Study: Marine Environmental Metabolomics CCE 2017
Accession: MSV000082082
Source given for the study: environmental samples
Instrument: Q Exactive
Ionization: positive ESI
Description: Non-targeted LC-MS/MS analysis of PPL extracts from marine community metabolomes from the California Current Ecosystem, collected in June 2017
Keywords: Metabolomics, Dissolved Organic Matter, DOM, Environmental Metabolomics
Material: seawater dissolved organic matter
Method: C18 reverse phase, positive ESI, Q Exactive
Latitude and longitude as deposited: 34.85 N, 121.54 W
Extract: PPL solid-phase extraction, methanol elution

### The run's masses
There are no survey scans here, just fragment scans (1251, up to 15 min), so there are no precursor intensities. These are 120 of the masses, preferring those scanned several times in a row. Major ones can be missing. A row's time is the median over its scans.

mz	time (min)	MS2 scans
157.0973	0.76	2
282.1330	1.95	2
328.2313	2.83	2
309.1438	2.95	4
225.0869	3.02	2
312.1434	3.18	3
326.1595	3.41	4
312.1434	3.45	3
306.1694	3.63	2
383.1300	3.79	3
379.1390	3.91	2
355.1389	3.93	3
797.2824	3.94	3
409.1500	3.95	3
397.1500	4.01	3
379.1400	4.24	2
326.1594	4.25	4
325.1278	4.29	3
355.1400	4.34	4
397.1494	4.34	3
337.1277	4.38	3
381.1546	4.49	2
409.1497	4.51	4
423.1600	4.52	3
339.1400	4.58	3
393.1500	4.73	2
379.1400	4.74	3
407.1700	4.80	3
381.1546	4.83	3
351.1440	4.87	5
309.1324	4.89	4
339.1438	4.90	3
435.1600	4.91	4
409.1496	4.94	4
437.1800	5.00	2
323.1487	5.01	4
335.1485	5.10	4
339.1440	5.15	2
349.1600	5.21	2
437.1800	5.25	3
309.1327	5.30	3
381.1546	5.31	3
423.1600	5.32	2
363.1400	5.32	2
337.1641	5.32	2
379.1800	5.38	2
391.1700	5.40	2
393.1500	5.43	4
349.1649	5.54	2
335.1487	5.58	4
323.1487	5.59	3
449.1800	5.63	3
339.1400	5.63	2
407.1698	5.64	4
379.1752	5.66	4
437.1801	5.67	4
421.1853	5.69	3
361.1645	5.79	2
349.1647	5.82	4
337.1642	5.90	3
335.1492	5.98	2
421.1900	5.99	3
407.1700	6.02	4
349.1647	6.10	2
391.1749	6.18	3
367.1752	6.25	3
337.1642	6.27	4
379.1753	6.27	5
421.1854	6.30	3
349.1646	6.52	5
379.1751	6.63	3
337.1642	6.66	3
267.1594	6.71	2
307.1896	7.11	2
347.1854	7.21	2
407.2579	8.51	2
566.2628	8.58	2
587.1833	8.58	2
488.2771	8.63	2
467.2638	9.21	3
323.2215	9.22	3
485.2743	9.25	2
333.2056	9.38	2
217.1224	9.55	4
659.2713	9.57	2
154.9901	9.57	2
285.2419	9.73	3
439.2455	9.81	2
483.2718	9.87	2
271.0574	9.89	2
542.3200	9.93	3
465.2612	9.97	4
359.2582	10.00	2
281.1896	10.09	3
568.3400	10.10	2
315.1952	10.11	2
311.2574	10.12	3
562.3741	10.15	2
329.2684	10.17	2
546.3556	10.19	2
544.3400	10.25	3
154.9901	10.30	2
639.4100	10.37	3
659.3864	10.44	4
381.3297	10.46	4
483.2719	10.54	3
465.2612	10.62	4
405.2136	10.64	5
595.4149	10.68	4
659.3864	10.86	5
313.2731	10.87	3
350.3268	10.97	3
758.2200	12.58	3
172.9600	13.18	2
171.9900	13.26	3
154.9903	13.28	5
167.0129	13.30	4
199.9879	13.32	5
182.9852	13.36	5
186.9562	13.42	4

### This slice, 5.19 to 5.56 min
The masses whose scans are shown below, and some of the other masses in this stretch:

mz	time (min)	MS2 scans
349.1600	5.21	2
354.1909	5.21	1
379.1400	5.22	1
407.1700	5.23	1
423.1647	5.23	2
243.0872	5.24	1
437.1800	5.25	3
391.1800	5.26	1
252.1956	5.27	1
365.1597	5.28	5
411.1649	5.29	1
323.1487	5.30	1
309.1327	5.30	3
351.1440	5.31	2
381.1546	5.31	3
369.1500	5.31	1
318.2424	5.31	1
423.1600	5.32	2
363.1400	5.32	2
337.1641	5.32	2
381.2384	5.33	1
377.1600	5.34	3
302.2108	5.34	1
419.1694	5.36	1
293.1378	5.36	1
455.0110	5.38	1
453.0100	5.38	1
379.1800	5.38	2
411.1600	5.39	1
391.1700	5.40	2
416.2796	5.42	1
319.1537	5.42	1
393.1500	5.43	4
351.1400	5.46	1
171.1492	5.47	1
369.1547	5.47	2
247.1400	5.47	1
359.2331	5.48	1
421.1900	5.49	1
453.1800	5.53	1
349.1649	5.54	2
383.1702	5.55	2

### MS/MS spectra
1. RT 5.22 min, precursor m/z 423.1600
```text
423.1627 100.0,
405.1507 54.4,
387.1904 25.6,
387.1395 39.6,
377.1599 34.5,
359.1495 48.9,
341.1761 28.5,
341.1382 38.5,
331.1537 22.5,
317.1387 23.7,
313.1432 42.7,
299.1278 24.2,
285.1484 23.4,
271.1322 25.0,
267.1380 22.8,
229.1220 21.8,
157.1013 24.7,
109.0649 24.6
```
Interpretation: Likely calcium adduct ion: CaC16H33NO7S+. This scan alone may not settle the call. Estimated probability 0.80.

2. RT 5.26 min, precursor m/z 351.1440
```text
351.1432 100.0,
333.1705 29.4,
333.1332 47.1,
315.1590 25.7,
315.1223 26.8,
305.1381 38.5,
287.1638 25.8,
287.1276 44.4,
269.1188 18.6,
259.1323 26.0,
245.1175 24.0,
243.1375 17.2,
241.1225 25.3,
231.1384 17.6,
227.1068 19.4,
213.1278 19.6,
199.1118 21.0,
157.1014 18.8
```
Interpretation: Composition C18H23O7+; not identified further. Estimated probability 1.00.
Peaks:
  199.1118: C14H15O+
  213.1278: C15H17O+
  227.1068: C15H15O2+
  231.1384: C15H19O2+
  241.1225: C16H17O2+
  243.1375: C16H19O2+
  245.1175: C15H17O3+
  259.1323: C16H19O3+ (C2H4O4 lost)
  287.1276: C17H19O4+ (CH2O2 + H2O lost)
  305.1381: C17H21O5+ (CH2O2 lost)
  315.1223: C18H19O5+ (2 H2O lost)
  333.1332: C18H21O6+ (H2O lost)
  351.1432: C18H23O7+ precursor

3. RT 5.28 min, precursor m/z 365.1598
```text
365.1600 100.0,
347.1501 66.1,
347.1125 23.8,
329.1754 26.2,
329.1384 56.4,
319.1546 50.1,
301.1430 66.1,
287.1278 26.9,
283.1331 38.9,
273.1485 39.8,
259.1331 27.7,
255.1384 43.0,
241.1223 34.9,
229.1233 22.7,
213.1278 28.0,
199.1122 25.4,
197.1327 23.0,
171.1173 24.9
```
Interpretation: Composition C19H25O7+; not identified further. Estimated probability 1.00.
Peaks:
  171.1173: C13H15+
  197.1327: C15H17+
  199.1122: C14H15O+
  213.1278: C15H17O+
  229.1233: C15H17O2+
  241.1223: C16H17O2+
  255.1384: C17H19O2+
  259.1331: C16H19O3+
  273.1485: C17H21O3+ (C2H4O4 lost)
  283.1331: C18H19O3+
  287.1278: C17H19O4+ (C2H6O3 lost)
  301.1430: C18H21O4+ (CH2O2 + H2O lost)
  319.1546: C18H23O5+ (CH2O2 lost)
  329.1384: C19H21O5+ (2 H2O lost)
  347.1501: C19H23O6+ (H2O lost)
  365.1600: C19H25O7+ precursor

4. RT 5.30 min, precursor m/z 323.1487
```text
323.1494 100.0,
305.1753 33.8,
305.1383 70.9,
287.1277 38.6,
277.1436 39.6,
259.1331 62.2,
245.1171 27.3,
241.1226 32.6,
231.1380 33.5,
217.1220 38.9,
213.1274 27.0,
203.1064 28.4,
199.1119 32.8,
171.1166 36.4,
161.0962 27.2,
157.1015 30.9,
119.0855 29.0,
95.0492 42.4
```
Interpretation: Composition C17H23O6+; not identified further. Estimated probability 1.00.
Peaks:
  95.0492: C6H7O+
  119.0855: C9H11+
  161.0962: C11H13O+
  171.1166: C13H15+
  199.1119: C14H15O+
  203.1064: C13H15O2+
  213.1274: C15H17O+
  217.1220: C14H17O2+
  231.1380: C15H19O2+ (C2H4O4 lost)
  241.1226: C16H17O2+
  245.1171: C15H17O3+ (C2H6O3 lost)
  259.1331: C16H19O3+ (CH2O2 + H2O lost)
  277.1436: C16H21O4+ (CH2O2 lost)
  287.1277: C17H19O4+ (2 H2O lost)
  305.1383: C17H21O5+ (H2O lost)
  323.1494: C17H23O6+ precursor

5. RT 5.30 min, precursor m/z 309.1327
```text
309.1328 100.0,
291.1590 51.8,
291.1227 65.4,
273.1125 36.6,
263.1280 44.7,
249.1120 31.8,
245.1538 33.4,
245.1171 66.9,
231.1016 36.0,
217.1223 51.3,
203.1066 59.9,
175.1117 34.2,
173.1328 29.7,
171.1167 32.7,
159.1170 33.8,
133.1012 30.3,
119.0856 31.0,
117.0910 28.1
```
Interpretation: Ion C16H21O6+, likely [M+H]+ of C16H20O6; structure open. Estimated probability 0.95.
Peaks:
  117.0910: C6H13O2+
  119.0856: C9H11+
  159.1170: C12H15+
  171.1167: C13H15+
  173.1328: C13H17+
  175.1117: C12H15O+
  203.1066: C13H15O2+
  217.1223: C14H17O2+ (C2H4O4 lost)
  231.1016: C14H15O3+ (C2H6O3 lost)
  245.1171: C15H17O3+ (CH2O2 + H2O lost)
  249.1120: C14H17O4+ (C2H4O2 lost)
  263.1280: C15H19O4+ (CH2O2 lost)
  273.1125: C16H17O4+ (2 H2O lost)
  291.1227: C16H19O5+ (H2O lost)
  309.1328: C16H21O6+ precursor

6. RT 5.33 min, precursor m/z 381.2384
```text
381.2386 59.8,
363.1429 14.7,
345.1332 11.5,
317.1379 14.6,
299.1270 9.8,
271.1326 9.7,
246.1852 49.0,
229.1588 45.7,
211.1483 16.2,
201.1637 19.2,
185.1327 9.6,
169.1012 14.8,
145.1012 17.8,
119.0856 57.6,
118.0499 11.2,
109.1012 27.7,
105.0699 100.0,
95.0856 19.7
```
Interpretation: Low-mass fragments fit 169.1012 C13H13+, 119.0856 C9H11+, 118.0499 C4H8NO3+, 109.1012 C8H13+, 105.0699 C8H9+, 95.0856 C7H11+. Tentative formulas, best first: C20H33N2O5+ 0.37. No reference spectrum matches.

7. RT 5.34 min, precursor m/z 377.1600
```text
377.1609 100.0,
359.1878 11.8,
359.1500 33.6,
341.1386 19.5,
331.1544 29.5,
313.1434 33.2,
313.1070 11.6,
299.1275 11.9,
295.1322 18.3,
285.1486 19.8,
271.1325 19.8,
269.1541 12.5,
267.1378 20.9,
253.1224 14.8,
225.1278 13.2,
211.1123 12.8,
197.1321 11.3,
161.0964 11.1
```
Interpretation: Composition C20H25O7+; not identified further. Estimated probability 1.00.
Peaks:
  161.0964: C11H13O+
  197.1321: C15H17+
  211.1123: C15H15O+
  225.1278: C16H17O+
  253.1224: C17H17O2+
  267.1378: C18H19O2+
  269.1541: C18H21O2+
  271.1325: C17H19O3+
  285.1486: C18H21O3+ (C2H4O4 lost)
  295.1322: C19H19O3+
  299.1275: C18H19O4+ (C2H6O3 lost)
  313.1070: C18H17O5+
  313.1434: C19H21O4+ (CH2O2 + H2O lost)
  331.1544: C19H23O5+ (CH2O2 lost)
  341.1386: C20H21O5+ (2 H2O lost)
  359.1500: C20H23O6+ (H2O lost)
  377.1609: C20H25O7+ precursor

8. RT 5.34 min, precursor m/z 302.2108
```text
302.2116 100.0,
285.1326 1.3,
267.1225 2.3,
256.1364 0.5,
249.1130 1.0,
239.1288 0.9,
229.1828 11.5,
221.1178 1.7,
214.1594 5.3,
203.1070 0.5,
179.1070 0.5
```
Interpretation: Tentative formulas, best first: C19H28NO2+ 0.47. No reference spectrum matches.

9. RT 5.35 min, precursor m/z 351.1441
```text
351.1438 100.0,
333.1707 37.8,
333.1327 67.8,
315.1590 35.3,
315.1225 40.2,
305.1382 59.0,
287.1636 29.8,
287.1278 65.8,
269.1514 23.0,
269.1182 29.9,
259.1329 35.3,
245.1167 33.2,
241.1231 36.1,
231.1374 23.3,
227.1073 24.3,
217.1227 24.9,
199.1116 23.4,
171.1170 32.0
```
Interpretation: Composition C18H23O7+; not identified further. Estimated probability 1.00.
Peaks:
  171.1170: C13H15+
  199.1116: C14H15O+
  217.1227: C14H17O2+
  227.1073: C15H15O2+
  231.1374: C15H19O2+
  241.1231: C16H17O2+
  245.1167: C15H17O3+
  259.1329: C16H19O3+ (C2H4O4 lost)
  269.1182: C17H17O3+
  287.1278: C17H19O4+ (CH2O2 + H2O lost)
  305.1382: C17H21O5+ (CH2O2 lost)
  315.1225: C18H19O5+ (2 H2O lost)
  333.1327: C18H21O6+ (H2O lost)
  351.1438: C18H23O7+ precursor

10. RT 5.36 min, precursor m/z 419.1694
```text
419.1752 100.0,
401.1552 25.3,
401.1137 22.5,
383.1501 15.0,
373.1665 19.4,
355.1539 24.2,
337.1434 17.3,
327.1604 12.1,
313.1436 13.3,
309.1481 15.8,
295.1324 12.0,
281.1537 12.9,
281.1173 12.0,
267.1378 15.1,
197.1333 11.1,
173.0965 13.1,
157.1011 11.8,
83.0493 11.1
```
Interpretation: Losses from the precursor: CH2O2 + H2O to 355.1539. Low-mass fragments fit 83.0493 C5H7O+. No confident formula. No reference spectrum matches.

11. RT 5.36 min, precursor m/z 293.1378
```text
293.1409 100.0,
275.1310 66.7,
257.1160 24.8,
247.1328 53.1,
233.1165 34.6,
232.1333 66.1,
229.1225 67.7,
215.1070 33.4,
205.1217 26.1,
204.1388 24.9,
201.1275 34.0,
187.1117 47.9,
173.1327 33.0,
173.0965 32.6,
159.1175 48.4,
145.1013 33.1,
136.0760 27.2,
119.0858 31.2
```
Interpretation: Losses from the precursor: 2 H2O to 257.1160, CH2O2 to 247.1328, C2H4O2 to 233.1165, CH2O2 + H2O to 229.1225. Low-mass fragments fit 173.1327 C13H17+, 159.1175 C12H15+, 136.0760 C8H10NO+, 119.0858 C9H11+. Commonly read as 136.0760 (tyrosine immonium), though other structures fit. No confident formula. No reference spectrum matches.

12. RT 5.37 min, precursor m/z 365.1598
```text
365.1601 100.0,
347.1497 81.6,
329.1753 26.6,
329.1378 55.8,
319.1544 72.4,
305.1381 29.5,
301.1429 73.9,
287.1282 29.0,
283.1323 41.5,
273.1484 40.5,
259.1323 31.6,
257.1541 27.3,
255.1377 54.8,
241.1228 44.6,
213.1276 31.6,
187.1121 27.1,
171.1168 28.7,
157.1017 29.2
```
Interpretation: Composition C19H25O7+; not identified further. Estimated probability 1.00.
Peaks:
  171.1168: C13H15+
  187.1121: C13H15O+
  213.1276: C15H17O+
  241.1228: C16H17O2+
  255.1377: C17H19O2+
  257.1541: C17H21O2+
  259.1323: C16H19O3+
  273.1484: C17H21O3+ (C2H4O4 lost)
  283.1323: C18H19O3+
  287.1282: C17H19O4+ (C2H6O3 lost)
  301.1429: C18H21O4+ (CH2O2 + H2O lost)
  305.1381: C17H21O5+ (C2H4O2 lost)
  319.1544: C18H23O5+ (CH2O2 lost)
  329.1378: C19H21O5+ (2 H2O lost)
  347.1497: C19H23O6+ (H2O lost)
  365.1601: C19H25O7+ precursor

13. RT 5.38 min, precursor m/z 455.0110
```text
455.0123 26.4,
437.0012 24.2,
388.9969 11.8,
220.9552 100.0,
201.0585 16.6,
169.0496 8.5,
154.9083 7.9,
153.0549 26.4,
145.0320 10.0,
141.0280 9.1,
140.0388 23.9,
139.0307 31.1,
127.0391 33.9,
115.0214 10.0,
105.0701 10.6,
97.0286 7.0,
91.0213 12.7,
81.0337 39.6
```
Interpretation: Losses from the precursor: H2O to 437.0012. Low-mass fragments fit 153.0549 C8H9O3+, 127.0391 C6H7O3+, 105.0701 C8H9+, 97.0286 C5H5O2+, 81.0337 C5H5O+. No confident formula. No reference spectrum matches.

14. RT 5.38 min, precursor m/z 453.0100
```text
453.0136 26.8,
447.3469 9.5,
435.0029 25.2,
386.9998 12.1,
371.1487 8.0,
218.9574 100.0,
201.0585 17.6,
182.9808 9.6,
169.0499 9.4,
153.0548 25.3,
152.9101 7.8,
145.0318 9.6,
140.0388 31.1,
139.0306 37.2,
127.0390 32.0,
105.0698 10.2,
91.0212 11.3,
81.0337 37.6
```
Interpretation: Low-mass fragments fit 169.0499 C8H9O4+, 153.0548 C8H9O3+, 127.0390 C6H7O3+, 105.0698 C8H9+, 81.0337 C5H5O+. No confident formula. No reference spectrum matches.

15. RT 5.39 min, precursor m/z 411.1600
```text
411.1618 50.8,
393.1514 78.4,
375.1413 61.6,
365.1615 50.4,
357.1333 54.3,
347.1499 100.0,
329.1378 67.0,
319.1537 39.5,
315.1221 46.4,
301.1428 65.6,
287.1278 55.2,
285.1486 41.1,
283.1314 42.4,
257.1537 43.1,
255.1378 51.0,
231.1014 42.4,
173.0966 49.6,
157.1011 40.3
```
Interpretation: Reads as metal adduct ion. Estimated probability 0.66.

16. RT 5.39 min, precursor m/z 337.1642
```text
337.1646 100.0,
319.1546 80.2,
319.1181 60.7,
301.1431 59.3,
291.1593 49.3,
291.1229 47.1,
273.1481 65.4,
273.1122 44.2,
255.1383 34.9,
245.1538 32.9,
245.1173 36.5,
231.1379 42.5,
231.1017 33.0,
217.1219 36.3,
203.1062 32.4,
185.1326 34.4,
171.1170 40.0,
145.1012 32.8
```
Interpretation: Ion C18H25O6+, likely [M+H]+ of C18H24O6; structure open. Estimated probability 0.94.
Peaks:
  171.1170: C13H15+
  185.1326: C14H17+
  203.1062: C13H15O2+
  217.1219: C14H17O2+
  231.1017: C14H15O3+
  231.1379: C15H19O2+
  245.1173: C15H17O3+ (C3H8O3 lost)
  245.1538: C16H21O2+ (C2H4O4 lost)
  255.1383: C17H19O2+
  273.1122: C16H17O4+
  273.1481: C17H21O3+ (CH2O2 + H2O lost)
  291.1229: C16H19O5+ (C2H6O lost)
  291.1593: C17H23O4+ (CH2O2 lost)
  301.1431: C18H21O4+ (2 H2O lost)
  319.1546: C18H23O5+ (H2O lost)
  337.1646: C18H25O6+ precursor

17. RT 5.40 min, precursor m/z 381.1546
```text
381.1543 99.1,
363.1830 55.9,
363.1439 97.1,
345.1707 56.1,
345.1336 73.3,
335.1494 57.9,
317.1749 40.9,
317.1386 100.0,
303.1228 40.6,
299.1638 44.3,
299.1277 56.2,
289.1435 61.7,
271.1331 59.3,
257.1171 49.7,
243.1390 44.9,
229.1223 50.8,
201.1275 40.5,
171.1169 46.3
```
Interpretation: Ion C19H25O8+, likely [M+H]+ of C19H24O8; structure open. Estimated probability 0.97.
Peaks:
  171.1169: C13H15+
  201.1275: C14H17O+
  229.1223: C15H17O2+
  243.1390: C16H19O2+
  257.1171: C16H17O3+
  271.1331: C17H19O3+
  289.1435: C17H21O4+ (C2H4O4 lost)
  299.1277: C18H19O4+
  303.1228: C17H19O5+ (C2H6O3 lost)
  317.1386: C18H21O5+ (CH2O2 + H2O lost)
  335.1494: C18H23O6+ (CH2O2 lost)
  345.1336: C19H21O6+ (2 H2O lost)
  363.1439: C19H23O7+ (H2O lost)
  381.1543: C19H25O8+ precursor

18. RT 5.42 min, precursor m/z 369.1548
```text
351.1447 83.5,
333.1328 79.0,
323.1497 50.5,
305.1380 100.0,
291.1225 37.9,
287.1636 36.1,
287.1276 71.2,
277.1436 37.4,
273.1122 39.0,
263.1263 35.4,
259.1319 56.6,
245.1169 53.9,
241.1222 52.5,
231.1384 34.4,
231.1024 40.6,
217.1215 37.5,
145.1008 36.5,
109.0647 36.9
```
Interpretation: Ion C18H25O8+, likely [M+H]+ of C18H24O8; structure open. Estimated probability 0.96.
Peaks:
  109.0647: C7H9O+
  217.1215: C14H17O2+
  231.1024: C14H15O3+
  231.1384: C15H19O2+
  241.1222: C16H17O2+
  245.1169: C15H17O3+
  273.1122: C16H17O4+
  277.1436: C16H21O4+ (C2H4O4 lost)
  287.1276: C17H19O4+
  291.1225: C16H19O5+ (C2H6O3 lost)
  305.1380: C17H21O5+ (CH2O2 + H2O lost)
  323.1497: C17H23O6+ (CH2O2 lost)
  333.1328: C18H21O6+ (2 H2O lost)
  351.1447: C18H23O7+ (H2O lost)

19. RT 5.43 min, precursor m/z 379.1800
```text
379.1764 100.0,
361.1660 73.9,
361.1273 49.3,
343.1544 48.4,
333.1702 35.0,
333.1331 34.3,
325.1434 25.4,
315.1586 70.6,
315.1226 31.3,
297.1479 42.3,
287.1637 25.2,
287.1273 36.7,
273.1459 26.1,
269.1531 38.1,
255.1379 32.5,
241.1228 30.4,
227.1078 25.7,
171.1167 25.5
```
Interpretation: Low-mass fragments fit 171.1167 C13H15+. No confident formula. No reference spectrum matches.

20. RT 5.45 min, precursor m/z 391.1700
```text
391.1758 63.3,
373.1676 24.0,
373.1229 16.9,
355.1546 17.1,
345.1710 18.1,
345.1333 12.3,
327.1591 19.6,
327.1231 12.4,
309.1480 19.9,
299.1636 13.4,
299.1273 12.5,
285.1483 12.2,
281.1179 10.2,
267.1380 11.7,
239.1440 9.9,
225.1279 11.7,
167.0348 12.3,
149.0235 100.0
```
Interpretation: Likely calcium adduct ion: CaC16H33NO5S+. Estimated probability 0.53.

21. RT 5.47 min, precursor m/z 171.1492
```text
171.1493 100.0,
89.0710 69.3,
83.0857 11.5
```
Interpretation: Ion C9H19N2O+, likely [M+H]+ of C9H18N2O; structure open. Estimated probability 0.93.
Chance of each structure for C9H18N2O [M+H]+:
  2-amino-N-cyclohexylpropanamide, CC(N)C(=O)NC1CCCCC1 (8%)
  2-(methylamino)-N-(1-methylcyclopentyl)acetamide, CNCC(=O)NC1(C)CCCC1 (4%)
  1-Cyclohexyl-3-ethylurea, CCNC(=O)NC1CCCCC1 (4%)
  not listed (84%)
Peaks:
  83.0857: C6H11+ (C3H8N2O lost)
  89.0710: C3H9N2O+ (C6H10 lost)
  171.1493: C9H19N2O+ precursor

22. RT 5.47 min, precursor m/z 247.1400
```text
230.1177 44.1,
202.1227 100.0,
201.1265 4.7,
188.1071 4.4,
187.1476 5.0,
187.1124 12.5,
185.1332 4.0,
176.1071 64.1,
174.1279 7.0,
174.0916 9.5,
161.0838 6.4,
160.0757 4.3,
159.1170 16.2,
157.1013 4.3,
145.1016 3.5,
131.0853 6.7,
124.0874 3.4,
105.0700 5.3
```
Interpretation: Low-mass fragments fit 174.1279 C12H16N+, 105.0700 C8H9+. No confident formula. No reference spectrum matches.

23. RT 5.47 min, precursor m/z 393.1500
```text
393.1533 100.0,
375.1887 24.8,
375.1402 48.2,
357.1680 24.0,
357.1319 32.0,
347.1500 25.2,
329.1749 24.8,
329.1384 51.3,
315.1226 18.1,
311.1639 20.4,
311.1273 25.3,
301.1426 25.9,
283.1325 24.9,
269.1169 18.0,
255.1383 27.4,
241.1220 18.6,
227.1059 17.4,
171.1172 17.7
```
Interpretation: Likely calcium adduct ion: CaC15H31NO6S+. Estimated probability 0.52.

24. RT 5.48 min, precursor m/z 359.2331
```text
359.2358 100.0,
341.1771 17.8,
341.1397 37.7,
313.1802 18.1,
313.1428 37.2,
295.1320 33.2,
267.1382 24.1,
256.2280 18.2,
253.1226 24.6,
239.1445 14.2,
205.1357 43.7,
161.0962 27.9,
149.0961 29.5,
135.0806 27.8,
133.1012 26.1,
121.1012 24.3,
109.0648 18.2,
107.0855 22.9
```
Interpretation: Low-mass fragments fit 149.0961 C10H13O+, 135.0806 C9H11O+, 121.1012 C9H13+, 109.0648 C7H9O+, 107.0855 C8H11+. No confident formula. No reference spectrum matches.

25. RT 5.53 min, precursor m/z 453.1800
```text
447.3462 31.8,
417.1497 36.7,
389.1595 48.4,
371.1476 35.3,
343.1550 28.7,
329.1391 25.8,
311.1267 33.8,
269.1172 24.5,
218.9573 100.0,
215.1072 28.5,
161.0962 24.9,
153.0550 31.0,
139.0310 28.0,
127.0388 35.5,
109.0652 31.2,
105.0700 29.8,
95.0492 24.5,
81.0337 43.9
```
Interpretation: Low-mass fragments fit 153.0550 C8H9O3+, 127.0388 C6H7O3+, 109.0652 C7H9O+, 105.0700 C8H9+, 95.0492 C6H7O+, 81.0337 C5H5O+. No confident formula. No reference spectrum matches.

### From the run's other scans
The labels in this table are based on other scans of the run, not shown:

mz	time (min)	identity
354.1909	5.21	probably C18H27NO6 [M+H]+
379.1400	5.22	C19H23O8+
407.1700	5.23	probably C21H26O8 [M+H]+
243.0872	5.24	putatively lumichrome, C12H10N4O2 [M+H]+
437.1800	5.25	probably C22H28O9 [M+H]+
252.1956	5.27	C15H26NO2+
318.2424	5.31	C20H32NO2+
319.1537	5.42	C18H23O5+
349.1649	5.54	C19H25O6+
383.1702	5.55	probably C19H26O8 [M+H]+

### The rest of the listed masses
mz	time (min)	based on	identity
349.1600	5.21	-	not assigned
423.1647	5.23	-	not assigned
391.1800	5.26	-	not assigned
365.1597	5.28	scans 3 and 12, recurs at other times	C19H25O7+ (perhaps background, or a peak's tail)
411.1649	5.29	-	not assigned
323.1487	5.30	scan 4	C17H23O6+
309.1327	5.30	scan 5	probably C16H20O6 [M+H]+
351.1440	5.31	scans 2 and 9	C18H23O7+
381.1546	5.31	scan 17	probably C19H24O8 [M+H]+
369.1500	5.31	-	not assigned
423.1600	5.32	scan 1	probably a calcium adduct ion
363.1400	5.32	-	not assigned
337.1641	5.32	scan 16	probably C18H24O6 [M+H]+
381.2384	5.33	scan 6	not assigned
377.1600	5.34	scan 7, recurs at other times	C20H25O7+ (perhaps background, or a peak's tail)
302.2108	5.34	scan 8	not assigned
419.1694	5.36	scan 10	not assigned
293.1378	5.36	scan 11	not assigned
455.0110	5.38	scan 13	not assigned
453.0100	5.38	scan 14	not assigned
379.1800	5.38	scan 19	not assigned
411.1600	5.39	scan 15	probably a metal adduct ion
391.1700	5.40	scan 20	probably a calcium adduct ion
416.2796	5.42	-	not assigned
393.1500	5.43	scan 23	probably a calcium adduct ion
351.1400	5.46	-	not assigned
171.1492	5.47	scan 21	probably C9H18N2O [M+H]+
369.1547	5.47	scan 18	probably C18H24O8 [M+H]+
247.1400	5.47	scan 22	not assigned
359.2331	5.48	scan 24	not assigned
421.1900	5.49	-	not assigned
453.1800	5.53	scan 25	not assigned